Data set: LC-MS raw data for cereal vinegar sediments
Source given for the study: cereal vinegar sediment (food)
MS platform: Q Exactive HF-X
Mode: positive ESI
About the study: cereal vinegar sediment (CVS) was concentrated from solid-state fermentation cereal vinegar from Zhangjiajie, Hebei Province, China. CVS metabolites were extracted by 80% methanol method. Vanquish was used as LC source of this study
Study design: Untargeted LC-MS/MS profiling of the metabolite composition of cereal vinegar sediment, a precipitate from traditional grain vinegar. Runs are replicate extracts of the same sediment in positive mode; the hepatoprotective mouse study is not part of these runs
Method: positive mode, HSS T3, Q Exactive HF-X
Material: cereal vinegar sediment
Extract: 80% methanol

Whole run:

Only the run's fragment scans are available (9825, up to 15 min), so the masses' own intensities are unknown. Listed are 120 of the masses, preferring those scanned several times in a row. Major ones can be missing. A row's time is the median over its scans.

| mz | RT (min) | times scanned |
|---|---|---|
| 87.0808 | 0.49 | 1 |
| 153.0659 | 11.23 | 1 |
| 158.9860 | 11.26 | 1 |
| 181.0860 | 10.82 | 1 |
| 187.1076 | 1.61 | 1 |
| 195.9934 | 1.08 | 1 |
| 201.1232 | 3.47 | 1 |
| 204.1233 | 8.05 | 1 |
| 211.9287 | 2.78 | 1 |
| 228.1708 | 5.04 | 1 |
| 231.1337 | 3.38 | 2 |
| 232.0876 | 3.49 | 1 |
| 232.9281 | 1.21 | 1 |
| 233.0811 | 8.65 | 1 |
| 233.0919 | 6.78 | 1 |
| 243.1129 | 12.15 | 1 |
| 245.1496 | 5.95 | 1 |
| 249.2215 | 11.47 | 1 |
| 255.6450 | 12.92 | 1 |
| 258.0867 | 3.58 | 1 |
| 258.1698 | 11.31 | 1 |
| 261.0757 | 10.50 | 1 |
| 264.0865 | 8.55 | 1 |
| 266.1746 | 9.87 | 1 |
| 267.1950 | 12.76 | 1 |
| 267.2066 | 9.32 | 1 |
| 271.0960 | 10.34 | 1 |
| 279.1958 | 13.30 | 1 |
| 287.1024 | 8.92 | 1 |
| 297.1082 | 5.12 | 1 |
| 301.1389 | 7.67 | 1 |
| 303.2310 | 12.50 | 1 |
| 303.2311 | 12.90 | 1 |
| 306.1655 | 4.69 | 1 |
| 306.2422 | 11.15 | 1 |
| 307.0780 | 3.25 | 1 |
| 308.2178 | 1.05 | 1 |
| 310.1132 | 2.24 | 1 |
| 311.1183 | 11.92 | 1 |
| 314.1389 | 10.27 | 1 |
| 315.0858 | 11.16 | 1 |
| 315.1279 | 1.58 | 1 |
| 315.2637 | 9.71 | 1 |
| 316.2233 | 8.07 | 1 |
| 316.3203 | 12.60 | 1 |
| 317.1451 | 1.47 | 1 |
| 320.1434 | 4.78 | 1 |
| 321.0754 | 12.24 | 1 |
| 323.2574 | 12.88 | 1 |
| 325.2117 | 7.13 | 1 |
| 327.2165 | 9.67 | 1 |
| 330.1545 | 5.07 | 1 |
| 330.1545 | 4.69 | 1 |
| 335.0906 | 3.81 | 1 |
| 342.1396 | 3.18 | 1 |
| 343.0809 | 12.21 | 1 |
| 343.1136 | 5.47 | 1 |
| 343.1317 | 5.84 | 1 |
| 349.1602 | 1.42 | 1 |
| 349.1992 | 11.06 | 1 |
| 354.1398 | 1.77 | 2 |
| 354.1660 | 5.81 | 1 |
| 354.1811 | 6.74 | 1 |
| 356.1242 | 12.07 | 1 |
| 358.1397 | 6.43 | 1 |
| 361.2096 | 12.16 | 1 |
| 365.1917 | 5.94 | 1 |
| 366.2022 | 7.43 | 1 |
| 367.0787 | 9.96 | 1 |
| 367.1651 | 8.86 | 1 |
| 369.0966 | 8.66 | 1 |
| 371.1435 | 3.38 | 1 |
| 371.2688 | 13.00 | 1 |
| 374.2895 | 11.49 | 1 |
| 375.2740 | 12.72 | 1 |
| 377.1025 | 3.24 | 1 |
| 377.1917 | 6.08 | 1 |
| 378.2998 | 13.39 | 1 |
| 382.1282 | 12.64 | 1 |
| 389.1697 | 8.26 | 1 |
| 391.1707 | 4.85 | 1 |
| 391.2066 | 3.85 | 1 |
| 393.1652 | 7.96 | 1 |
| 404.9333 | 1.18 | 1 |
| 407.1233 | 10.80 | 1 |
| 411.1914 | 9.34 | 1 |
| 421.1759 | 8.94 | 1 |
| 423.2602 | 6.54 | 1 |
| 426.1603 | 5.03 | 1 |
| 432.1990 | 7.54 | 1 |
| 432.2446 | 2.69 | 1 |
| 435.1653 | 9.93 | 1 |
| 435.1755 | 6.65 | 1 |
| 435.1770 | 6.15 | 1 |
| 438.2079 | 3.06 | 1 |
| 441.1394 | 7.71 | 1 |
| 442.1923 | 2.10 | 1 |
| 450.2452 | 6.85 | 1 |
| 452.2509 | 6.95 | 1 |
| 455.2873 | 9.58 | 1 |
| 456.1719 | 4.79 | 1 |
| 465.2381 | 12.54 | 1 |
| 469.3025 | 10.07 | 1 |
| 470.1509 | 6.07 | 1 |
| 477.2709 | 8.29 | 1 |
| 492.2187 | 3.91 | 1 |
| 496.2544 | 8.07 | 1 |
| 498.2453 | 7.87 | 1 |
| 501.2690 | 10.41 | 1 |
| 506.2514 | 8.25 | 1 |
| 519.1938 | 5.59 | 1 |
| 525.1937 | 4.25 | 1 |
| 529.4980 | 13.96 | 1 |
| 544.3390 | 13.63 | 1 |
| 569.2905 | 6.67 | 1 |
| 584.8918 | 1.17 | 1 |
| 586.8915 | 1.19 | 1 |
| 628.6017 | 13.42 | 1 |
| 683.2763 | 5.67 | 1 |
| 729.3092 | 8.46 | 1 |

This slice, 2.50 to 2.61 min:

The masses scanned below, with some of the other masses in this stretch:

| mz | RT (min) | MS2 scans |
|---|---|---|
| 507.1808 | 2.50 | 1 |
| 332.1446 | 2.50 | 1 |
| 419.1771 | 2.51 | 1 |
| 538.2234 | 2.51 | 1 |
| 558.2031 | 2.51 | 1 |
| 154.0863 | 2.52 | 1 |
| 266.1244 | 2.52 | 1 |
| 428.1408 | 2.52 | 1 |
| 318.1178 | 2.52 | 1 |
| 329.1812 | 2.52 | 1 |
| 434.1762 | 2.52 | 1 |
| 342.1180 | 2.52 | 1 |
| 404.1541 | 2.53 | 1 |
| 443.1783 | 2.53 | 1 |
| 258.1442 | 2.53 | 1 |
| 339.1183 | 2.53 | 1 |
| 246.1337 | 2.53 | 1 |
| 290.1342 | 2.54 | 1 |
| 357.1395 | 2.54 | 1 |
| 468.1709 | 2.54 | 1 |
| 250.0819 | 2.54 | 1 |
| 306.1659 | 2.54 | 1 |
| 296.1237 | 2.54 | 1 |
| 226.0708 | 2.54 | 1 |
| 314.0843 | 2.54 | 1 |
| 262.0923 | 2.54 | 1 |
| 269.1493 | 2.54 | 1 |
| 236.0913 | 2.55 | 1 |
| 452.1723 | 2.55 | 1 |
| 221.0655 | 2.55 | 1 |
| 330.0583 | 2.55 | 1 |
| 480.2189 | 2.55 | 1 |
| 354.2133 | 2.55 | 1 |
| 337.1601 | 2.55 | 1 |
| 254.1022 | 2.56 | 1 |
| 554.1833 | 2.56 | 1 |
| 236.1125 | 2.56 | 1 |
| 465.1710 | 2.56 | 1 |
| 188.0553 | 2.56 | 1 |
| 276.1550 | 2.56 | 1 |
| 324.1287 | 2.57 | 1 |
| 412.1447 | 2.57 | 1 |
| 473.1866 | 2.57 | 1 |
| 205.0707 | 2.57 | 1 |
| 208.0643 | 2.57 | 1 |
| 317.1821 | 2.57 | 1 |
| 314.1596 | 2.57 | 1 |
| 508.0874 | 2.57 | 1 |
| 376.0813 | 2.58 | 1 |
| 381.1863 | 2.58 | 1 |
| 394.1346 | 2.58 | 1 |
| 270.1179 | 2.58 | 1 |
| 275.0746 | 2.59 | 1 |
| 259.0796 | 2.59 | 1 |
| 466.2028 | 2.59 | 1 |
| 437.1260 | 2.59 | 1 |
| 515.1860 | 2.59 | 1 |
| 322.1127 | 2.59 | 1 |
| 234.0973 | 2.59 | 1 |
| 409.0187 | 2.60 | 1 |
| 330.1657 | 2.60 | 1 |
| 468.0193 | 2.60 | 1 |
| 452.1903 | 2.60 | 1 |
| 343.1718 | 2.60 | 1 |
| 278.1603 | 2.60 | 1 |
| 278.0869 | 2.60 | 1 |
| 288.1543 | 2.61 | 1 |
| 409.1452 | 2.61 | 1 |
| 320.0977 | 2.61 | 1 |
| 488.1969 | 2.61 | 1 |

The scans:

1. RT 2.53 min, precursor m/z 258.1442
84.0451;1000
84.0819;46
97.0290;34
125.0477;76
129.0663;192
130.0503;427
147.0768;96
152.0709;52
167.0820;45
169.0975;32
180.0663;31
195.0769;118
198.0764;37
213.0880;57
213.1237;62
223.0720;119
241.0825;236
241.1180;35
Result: Fragments with one fitting formula: 147.0768 C5H11N2O3+, 130.0503 C5H8NO3+, 129.0663 C5H9N2O2+, 84.0451 C4H6NO+. Possible markers: 84.0451 (glutamate or glutamine fragment). No formula scored well. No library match.

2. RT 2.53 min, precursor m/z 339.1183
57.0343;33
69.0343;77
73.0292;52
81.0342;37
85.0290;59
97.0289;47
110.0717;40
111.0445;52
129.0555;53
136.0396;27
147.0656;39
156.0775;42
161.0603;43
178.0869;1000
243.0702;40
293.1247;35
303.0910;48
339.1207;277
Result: Ranked ion formulas (unconfirmed): C15H19N2O7+, score 0.50. If right, neutral C15H18N2O7, [M+H]+. Assuming C15H19N2O7+: assigned product ions: 178.0869 C10H12NO2+, 161.0603 C10H9O2+, 129.0555 C6H9O3+, 111.0445 C6H7O2+, 97.0289 C5H5O2+, 85.0290 C4H5O2+, 73.0292 C3H5O2+, 69.0343 C4H5O+. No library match.

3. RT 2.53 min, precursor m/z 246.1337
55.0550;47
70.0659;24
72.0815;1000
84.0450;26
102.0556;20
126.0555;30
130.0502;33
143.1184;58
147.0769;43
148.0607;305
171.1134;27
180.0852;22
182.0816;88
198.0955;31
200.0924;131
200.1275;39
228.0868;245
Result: Ion C11H20NO5+, likely [M+H]+ of C11H19NO5; structure open. Likely class: Carboxylic acids and derivatives.
Peak assignments: 55.0550: C4H7+ | 72.0815: C4H10N+ | 148.0607: C5H10NO4+ (loss of C6H10O) | 182.0816: C9H12NO3+ | 200.0924: C9H14NO4+ (loss of C2H6O)

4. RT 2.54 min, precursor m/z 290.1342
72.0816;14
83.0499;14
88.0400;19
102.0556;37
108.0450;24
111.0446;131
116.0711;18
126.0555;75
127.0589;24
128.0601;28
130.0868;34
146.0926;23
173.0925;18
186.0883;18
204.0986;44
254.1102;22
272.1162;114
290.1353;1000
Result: Best ion formula, uncertain: C11H20N3O6+. The call may need more than this one scan.
Peak assignments: 72.0816: C4H10N+ | 83.0499: C5H7O+ | 88.0400: C3H6NO2+ | 102.0556: C4H8NO2+ | 108.0450: C6H6NO+ | 111.0446: C6H7O2+ | 116.0711: C5H10NO2+ | 126.0555: C6H8NO2+ | 130.0868: C6H12NO2+ | 146.0926: C5H12N3O2+ | 173.0925: C7H13N2O3+ | 186.0883: C7H12N3O3+ | 204.0986: C7H14N3O4+ (loss of C4H6O2) | 290.1353: C11H20N3O6+ (precursor)
Candidates for C11H19N3O6 [M+H]+, with the chance of each: CC(=O)NC(C)C(=O)NC(CO)C(=O)NC(C)C(=O)O (in silico) (0.14) | other (0.86)

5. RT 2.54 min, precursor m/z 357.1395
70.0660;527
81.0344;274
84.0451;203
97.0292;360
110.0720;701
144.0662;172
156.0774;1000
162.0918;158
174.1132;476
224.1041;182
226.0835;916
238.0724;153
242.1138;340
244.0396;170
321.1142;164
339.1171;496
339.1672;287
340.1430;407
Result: Fragments with one fitting formula: 174.1132 C8H16NO3+, 156.0774 C6H10N3O2+, 144.0662 C6H10NO3+, 110.0720 C5H8N3+, 97.0292 C5H5O2+, 84.0451 C4H6NO+, 81.0344 C5H5O+, 70.0660 C4H8N+. Possible markers: 110.0720 (histidine immonium), 84.0451 (glutamate or glutamine fragment), 70.0660 (proline immonium). No formula scored well. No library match.

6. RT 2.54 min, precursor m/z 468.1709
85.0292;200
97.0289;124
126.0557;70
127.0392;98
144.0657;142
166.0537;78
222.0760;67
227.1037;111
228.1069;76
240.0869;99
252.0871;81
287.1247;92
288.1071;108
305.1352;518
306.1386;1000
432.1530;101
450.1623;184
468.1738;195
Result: Precursor loses H2O to 450.1623, 2 H2O to 432.1530, C12H20O10 to 144.0657. Fragments with one fitting formula: 144.0657 C6H10NO3+, 127.0392 C6H7O3+, 126.0557 C6H8NO2+, 97.0289 C5H5O2+, 85.0292 C4H5O2+. No formula scored well. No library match.

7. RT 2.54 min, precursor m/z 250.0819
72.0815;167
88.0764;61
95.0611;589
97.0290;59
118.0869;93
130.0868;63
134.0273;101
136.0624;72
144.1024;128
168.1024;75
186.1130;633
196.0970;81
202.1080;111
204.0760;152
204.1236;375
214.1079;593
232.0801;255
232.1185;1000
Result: Fragments with one fitting formula: 130.0868 C6H12NO2+, 118.0869 C5H12NO2+, 97.0290 C5H5O2+, 95.0611 C5H7N2+, 88.0764 C4H10NO+, 72.0815 C4H10N+. No formula scored well. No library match.

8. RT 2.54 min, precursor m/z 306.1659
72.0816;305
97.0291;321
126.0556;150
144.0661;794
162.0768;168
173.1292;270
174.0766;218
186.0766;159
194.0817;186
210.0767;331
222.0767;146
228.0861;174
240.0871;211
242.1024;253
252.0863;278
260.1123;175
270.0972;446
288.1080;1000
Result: Ion formula C12H24N3O6+; adduct and structure open. This ion alone may not settle the call.
Peak assignments: 72.0816: C4H10N+ | 97.0291: C5H5O2+ | 126.0556: C6H8NO2+ | 144.0661: C6H10NO3+ | 162.0768: C6H12NO4+ | 173.1292: C8H17N2O2+ | 174.0766: C7H12NO4+ | 186.0766: C8H12NO4+ | 194.0817: C10H12NO3+ | 210.0767: C10H12NO4+

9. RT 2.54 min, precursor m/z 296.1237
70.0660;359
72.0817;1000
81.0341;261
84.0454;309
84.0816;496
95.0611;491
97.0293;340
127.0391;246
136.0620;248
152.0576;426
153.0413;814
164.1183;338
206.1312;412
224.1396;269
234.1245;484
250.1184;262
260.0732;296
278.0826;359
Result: Precursor loses CH2O2 to 250.1184. Fragments with one fitting formula: 97.0293 C5H5O2+, 95.0611 C5H7N2+, 84.0816 C5H10N+, 81.0341 C5H5O+, 72.0817 C4H10N+, 70.0660 C4H8N+. Possible markers: 84.0816 (lysine or pipecolate immonium), 70.0660 (proline immonium). No formula scored well. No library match.

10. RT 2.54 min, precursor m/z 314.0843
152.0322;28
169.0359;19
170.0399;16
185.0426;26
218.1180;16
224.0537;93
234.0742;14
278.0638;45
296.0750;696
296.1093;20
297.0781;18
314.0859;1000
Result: Tentatively N-Fructosyl pyroglutamate, O=C(O)C1CCC(=O)N1CC1(O)OC(CO)C(O)C1O or a related isomer (C11H17NO8, [M+Na]+).
Peak assignments: 152.0322: C5H7NNaO3+ | 224.0537: C8H11NNaO5+ (loss of C3H6O3) | 296.0750: C11H15NNaO7+ (loss of H2O) | 314.0859: C11H17NNaO8+ (precursor)
Candidates for C11H17NO8 [M+Na]+, with the chance of each: N-Fructosyl pyroglutamate, O=C(O)C1CCC(=O)N1CC1(O)OC(CO)C(O)C1O (0.18) | O=C(O)C1CCC(=O)N1CC1(O)OCC(O)C(O)C1O (0.09) | other (0.73)

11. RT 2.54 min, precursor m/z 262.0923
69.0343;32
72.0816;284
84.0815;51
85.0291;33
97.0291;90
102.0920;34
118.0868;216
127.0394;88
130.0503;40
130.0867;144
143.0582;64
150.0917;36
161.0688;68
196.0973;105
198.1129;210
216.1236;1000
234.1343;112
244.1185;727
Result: Best ion formula, uncertain: C10H16NO7+. This ion alone may not settle the call. Some main peaks are unassigned, so the spectrum may be mixed.

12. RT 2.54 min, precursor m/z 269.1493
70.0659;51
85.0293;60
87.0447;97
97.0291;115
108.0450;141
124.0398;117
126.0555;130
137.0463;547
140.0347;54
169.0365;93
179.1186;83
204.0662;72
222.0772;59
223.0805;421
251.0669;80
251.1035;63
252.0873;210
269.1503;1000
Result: Ion formula C13H21N2O4+; adduct and structure open. This ion alone may not settle the call.

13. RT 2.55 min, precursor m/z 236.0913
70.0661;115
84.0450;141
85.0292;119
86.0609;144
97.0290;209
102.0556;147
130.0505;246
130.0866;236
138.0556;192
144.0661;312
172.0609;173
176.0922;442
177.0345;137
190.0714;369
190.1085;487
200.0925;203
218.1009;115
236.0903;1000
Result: Fragments with one fitting formula: 144.0661 C6H10NO3+, 138.0556 C7H8NO2+, 130.0866 C6H12NO2+, 130.0505 C5H8NO3+, 102.0556 C4H8NO2+, 97.0290 C5H5O2+, 86.0609 C4H8NO+, 85.0292 C4H5O2+, 84.0450 C4H6NO+, 70.0661 C4H8N+. Possible markers: 84.0450 (glutamate or glutamine fragment), 70.0661 (proline immonium). No formula scored well. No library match.

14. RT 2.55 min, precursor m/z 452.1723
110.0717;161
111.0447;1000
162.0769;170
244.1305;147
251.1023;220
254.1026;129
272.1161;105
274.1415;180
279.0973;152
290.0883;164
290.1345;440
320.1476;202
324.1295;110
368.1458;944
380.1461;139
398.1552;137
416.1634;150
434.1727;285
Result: Fragments with one fitting formula: 162.0769 C6H12NO4+, 111.0447 C6H7O2+, 110.0717 C5H8N3+. Possible markers: 110.0717 (histidine immonium). No formula scored well. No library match.

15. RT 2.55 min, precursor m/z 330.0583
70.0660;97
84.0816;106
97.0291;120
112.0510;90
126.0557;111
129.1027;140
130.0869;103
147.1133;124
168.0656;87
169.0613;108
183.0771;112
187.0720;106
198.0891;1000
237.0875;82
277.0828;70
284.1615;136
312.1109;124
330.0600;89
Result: Appears at about the same time as scan 10, and the two masses fit one molecule, C11H17NO8, as [M+Na]+ there and [M+K]+ here. Without that clue: Fragments with one fitting formula: 169.0613 C7H9N2O3+, 130.0869 C6H12NO2+, 129.1027 C6H13N2O+, 126.0557 C6H8NO2+, 112.0510 C4H6N3O+, 97.0291 C5H5O2+, 84.0816 C5H10N+, 70.0660 C4H8N+. No formula scored well. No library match.

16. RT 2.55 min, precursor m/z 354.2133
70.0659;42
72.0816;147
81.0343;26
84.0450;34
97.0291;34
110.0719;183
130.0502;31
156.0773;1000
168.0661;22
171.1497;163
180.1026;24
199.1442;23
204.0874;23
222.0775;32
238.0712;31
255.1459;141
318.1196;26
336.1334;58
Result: Tentatively CC(C)C(N)C(=O)NC(C(=O)NC(Cc1cnc[nH]1)C(=O)O)C(C)C or a related isomer (C16H27N5O4, [M+H]+). Likely class: Polypeptides.
Peak assignments: 70.0659: C4H8N+ | 72.0816: C4H10N+ | 110.0719: C5H8N3+ | 156.0773: C6H10N3O2+ | 171.1497: C9H19N2O+ | 255.1459: C11H19N4O3+ (loss of C5H9NO)
Candidates for C16H27N5O4 [M+H]+, with the chance of each: CC(C)C(N)C(=O)NC(C(=O)NC(Cc1cnc[nH]1)C(=O)O)C(C)C (0.25) | other (0.75)

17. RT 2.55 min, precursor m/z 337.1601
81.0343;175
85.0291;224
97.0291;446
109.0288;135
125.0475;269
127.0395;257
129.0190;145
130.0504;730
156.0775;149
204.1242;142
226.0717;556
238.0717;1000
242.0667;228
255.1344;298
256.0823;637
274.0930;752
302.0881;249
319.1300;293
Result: Fragments with one fitting formula: 156.0775 C6H10N3O2+, 130.0504 C5H8NO3+, 129.0190 C5H5O4+, 127.0395 C6H7O3+, 109.0288 C6H5O2+, 97.0291 C5H5O2+, 85.0291 C4H5O2+, 81.0343 C5H5O+. No formula scored well. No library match.

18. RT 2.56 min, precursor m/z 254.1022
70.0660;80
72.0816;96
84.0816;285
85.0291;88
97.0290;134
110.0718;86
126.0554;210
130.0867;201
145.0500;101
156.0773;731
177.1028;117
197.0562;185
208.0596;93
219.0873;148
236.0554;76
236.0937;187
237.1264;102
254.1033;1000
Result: Best ion formula, uncertain: C12H16NO5+.

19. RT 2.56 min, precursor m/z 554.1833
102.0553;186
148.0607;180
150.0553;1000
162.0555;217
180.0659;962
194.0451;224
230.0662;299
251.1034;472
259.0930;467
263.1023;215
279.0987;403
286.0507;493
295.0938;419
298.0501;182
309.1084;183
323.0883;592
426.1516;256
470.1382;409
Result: Fragments with one fitting formula: 102.0553 C4H8NO2+. No formula scored well. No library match.

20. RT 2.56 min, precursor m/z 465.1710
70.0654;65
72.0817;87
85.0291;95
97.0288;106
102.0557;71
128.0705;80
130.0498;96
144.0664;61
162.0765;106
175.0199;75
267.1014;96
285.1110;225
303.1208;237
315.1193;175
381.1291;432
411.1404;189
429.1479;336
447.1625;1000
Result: Precursor loses H2O to 447.1625, 3 H2O to 411.1404, C6H10O5 to 303.1208. Fragments with one fitting formula: 144.0664 C6H10NO3+, 130.0498 C5H8NO3+, 102.0557 C4H8NO2+, 97.0288 C5H5O2+, 85.0291 C4H5O2+, 72.0817 C4H10N+, 70.0654 C4H8N+. No formula scored well. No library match.

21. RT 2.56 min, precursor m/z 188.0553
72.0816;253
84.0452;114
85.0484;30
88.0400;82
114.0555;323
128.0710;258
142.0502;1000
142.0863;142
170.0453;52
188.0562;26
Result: Ion formula C7H10NO5+; adduct and structure open.
Peak assignments: 72.0816: C4H10N+ | 84.0452: C4H6NO+ | 88.0400: C3H6NO2+ | 114.0555: C5H8NO2+ (loss of C2H2O3) | 142.0502: C6H8NO3+ (loss of CH2O2) | 170.0453: C7H8NO4+ (loss of H2O) | 188.0562: C7H10NO5+ (precursor)
Candidates for C7H9NO5 [M+H]+, with the chance of each: Macpca, O=C(O)CC(=O)NC1(C(=O)O)CC1 (0.21) | other (0.79)

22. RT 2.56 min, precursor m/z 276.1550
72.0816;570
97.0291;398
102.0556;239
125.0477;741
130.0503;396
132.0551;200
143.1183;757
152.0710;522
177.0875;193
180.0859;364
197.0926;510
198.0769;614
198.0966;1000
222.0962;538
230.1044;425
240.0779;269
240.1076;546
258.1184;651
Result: Best ion formula, uncertain: C11H22N3O5+. This ion alone may not settle the call.
Peak assignments: 72.0816: C4H10N+ | 97.0291: C5H5O2+ | 102.0556: C4H8NO2+ | 125.0477: C6H7NO2+• | 130.0503: C5H8NO3+ | 143.1183: C7H15N2O+ | 152.0710: C8H10NO2+ | 177.0875: C6H13N2O4+ (loss of C5H9NO) | 197.0926: C9H13N2O3+ | 198.0769: C9H12NO4+

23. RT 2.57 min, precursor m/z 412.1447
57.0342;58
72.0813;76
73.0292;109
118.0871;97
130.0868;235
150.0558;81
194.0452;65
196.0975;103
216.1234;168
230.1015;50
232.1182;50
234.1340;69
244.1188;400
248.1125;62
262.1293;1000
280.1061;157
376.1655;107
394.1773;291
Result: Best ion formula, uncertain: C15H26NO12+.
Peak assignments: 57.0342: C3H5O+ | 72.0813: C4H10N+ | 73.0292: C3H5O2+ | 118.0871: C5H12NO2+ | 130.0868: C6H12NO2+ | 150.0558: C8H8NO2+ | 194.0452: C9H8NO4+ | 196.0975: C10H14NO3+ | 216.1234: C10H18NO4+ | 232.1182: C10H18NO5+ | 234.1340: C10H20NO5+ | 244.1188: C11H18NO5+ | 262.1293: C11H20NO6+

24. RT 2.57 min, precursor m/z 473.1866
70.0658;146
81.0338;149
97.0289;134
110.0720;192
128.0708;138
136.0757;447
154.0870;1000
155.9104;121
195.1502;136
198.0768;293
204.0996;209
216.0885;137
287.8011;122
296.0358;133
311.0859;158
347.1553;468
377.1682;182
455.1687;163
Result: Fragments with one fitting formula: 154.0870 C8H12NO2+, 110.0720 C5H8N3+, 97.0289 C5H5O2+, 81.0338 C5H5O+, 70.0658 C4H8N+. Possible markers: 110.0720 (histidine immonium). No formula scored well. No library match.

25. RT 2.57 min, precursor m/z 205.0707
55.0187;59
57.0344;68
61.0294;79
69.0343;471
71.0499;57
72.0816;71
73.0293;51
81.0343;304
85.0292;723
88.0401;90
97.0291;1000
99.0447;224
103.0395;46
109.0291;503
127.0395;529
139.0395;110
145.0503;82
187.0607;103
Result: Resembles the [M+H-H2O]+ spectrum of N-Acetyl-D-Mannosamine (CC(O)=NC(C=O)C(O)C(O)C(O)CO, m/z 204.0866); the precursor differs by +O -HN. Ion formula C8H13O6+. The link is tentative.
Peak assignments: 55.0187: C3H3O+ | 57.0344: C3H5O+ | 61.0294: C2H5O2+ | 69.0343: C4H5O+ | 71.0499: C4H7O+ | 73.0293: C3H5O2+ | 81.0343: C5H5O+ | 85.0292: C4H5O2+ | 97.0291: C5H5O2+ | 99.0447: C5H7O2+ | 109.0291: C6H5O2+ | 127.0395: C6H7O3+ (loss of C2H6O3) | 139.0395: C7H7O3+ | 145.0503: C6H9O4+ (loss of C2H4O2)

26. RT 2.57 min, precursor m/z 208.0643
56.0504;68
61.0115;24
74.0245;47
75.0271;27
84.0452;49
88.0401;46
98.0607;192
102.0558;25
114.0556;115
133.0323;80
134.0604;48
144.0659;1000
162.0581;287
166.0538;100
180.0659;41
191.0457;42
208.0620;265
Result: Ion formula C7H14NO4S+; adduct and structure open. Likely class: Carboxylic acids and derivatives.
Peak assignments: 56.0504: C3H6N+ | 74.0245: C2H4NO2+ | 84.0452: C4H6NO+ | 88.0401: C3H6NO2+ | 98.0607: C5H8NO+ | 114.0556: C5H8NO2+ (loss of C2H6O2S) | 133.0323: C5H9O2S+ (loss of C2H5NO2) | 144.0659: C6H10NO3+ (loss of CH4OS) | 162.0581: C6H12NO2S+ (loss of CH2O2) | 166.0538: C5H12NO3S+ (loss of C2H2O)

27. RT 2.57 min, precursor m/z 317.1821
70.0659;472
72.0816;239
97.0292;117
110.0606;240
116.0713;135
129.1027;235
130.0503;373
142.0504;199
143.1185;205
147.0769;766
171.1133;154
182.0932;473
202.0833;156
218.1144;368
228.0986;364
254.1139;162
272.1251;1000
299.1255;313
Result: Best ion formula, uncertain: C13H25N4O5+.
Peak assignments: 70.0659: C4H8N+ | 72.0816: C4H10N+ | 97.0292: C5H5O2+ | 110.0606: C6H8NO+ | 116.0713: C5H10NO2+ | 129.1027: C6H13N2O+ | 130.0503: C5H8NO3+ | 142.0504: C6H8NO3+ | 143.1185: C7H15N2O+ | 147.0769: C5H11N2O3+ | 171.1133: C8H15N2O2+ | 182.0932: C8H12N3O2+ | 202.0833: C7H12N3O4+ | 218.1144: C8H16N3O4+ (loss of C5H9NO) | 228.0986: C9H14N3O4+ (loss of C4H11NO) | 254.1139: C11H16N3O4+ | 272.1251: C11H18N3O5+ (loss of C2H7N)

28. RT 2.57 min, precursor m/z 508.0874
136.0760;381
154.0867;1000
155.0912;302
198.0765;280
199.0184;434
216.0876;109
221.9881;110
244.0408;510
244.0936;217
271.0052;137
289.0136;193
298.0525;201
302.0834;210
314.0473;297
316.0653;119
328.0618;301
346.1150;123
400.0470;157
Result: Fragments with one fitting formula: 154.0867 C8H12NO2+, 136.0760 C8H10NO+. Possible markers: 136.0760 (tyrosine immonium). No formula scored well. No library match.

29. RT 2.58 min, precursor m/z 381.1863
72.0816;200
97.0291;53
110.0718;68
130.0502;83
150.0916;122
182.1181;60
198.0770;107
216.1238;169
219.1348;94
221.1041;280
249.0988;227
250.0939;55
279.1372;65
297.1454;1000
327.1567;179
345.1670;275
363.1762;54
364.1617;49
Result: Ion C15H29N2O9+, likely [M+H]+ of C15H28N2O9; structure open.
Peak assignments: 72.0816: C4H10N+ | 97.0291: C5H5O2+ | 130.0502: C5H8NO3+ | 150.0916: C9H12NO+ | 182.1181: C10H16NO2+ | 198.0770: C9H12NO4+ | 216.1238: C10H18NO4+ | 219.1348: C9H19N2O4+ | 249.0988: C10H17O7+ | 250.0939: C9H16NO7+ | 297.1454: C14H21N2O5+ | 327.1567: C15H23N2O6+ (loss of 3 H2O) | 345.1670: C15H25N2O7+ (loss of 2 H2O) | 364.1617: C15H26NO9+ (loss of NH3)

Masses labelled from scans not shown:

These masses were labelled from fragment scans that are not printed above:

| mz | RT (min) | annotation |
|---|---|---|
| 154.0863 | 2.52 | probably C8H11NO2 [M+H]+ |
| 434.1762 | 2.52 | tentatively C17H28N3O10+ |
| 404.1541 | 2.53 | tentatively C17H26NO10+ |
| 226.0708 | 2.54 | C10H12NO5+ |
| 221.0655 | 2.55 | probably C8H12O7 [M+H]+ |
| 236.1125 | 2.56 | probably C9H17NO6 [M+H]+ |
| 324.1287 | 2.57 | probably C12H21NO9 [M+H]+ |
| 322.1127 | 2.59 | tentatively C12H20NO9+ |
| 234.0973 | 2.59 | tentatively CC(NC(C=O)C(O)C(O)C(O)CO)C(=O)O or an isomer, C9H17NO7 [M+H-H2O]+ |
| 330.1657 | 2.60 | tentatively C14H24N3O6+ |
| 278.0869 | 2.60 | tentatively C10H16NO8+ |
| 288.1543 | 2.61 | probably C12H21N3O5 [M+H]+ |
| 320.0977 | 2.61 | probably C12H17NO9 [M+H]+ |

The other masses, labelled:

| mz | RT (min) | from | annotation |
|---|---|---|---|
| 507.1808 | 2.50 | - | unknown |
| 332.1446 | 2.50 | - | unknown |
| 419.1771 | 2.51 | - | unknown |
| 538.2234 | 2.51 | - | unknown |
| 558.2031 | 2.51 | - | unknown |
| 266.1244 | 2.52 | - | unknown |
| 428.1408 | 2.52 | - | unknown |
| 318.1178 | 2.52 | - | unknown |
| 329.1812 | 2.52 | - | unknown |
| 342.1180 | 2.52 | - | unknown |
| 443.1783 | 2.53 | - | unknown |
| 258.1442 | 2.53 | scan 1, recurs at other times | unknown (perhaps background, or a peak's tail) |
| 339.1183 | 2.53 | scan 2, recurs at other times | unknown (perhaps background, or a peak's tail) |
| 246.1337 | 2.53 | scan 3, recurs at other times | probably C11H19NO5 [M+H]+ (perhaps background, or a peak's tail) |
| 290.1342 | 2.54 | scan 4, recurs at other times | tentatively C11H20N3O6+ (perhaps background, or a peak's tail) |
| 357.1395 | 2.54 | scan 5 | unknown |
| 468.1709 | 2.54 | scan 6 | unknown |
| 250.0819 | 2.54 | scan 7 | unknown |
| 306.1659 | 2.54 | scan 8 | probably C12H24N3O6+ |
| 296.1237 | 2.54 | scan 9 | unknown |
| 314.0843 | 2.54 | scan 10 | tentatively N-Fructosyl pyroglutamate or an isomer, C11H17NO8 [M+Na]+ |
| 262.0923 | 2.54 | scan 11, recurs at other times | tentatively C10H16NO7+ (the spectrum may be mixed) (perhaps background, or a peak's tail) |
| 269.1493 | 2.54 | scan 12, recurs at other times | probably C13H21N2O4+ (perhaps background, or a peak's tail) |
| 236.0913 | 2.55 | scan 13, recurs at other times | unknown (perhaps background, or a peak's tail) |
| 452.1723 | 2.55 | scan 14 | unknown |
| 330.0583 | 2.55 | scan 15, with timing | probably [M+K]+ of the molecule that gives 314.0843 (tentatively N-Fructosyl pyroglutamate or an isomer) |
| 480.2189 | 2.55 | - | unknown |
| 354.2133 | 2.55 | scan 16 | tentatively CC(C)C(N)C(=O)NC(C(=O)NC(Cc1cnc[nH]1)C(=O)O)C(C)C or an isomer, C16H27N5O4 [M+H]+ |
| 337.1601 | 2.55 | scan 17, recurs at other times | unknown (perhaps background, or a peak's tail) |
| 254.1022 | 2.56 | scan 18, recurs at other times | tentatively C12H16NO5+ (perhaps background, or a peak's tail) |
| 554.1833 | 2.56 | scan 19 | unknown |
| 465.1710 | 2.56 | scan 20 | unknown |
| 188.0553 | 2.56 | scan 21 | C7H10NO5+ |
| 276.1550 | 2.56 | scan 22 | tentatively C11H22N3O5+ |
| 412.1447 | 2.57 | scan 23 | tentatively C15H26NO12+ |
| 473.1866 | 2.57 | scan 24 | unknown |
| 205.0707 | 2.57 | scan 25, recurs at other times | C8H13O6+ (perhaps background, or a peak's tail) |
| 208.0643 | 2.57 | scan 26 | C7H14NO4S+ |
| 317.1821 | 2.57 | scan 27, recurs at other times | tentatively C13H25N4O5+ (perhaps background, or a peak's tail) |
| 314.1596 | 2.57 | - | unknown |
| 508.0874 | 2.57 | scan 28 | unknown |
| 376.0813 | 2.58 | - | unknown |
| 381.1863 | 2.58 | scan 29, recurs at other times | probably C15H28N2O9 [M+H]+ (perhaps background, or a peak's tail) |
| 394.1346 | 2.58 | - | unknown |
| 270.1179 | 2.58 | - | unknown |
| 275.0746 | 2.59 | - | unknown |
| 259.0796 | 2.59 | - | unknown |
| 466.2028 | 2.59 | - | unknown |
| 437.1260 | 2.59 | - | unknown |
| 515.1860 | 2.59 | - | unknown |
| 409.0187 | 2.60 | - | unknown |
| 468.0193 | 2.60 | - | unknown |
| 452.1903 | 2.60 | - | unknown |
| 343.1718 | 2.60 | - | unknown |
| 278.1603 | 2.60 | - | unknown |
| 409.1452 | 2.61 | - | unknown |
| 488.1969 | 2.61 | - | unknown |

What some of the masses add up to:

- At 2.54 min, 2 masses probably come from one molecule, tentatively N-Fructosyl pyroglutamate or an isomer (C11H17NO8): 314.0843 [M+Na]+ and 330.0583 [M+K]+.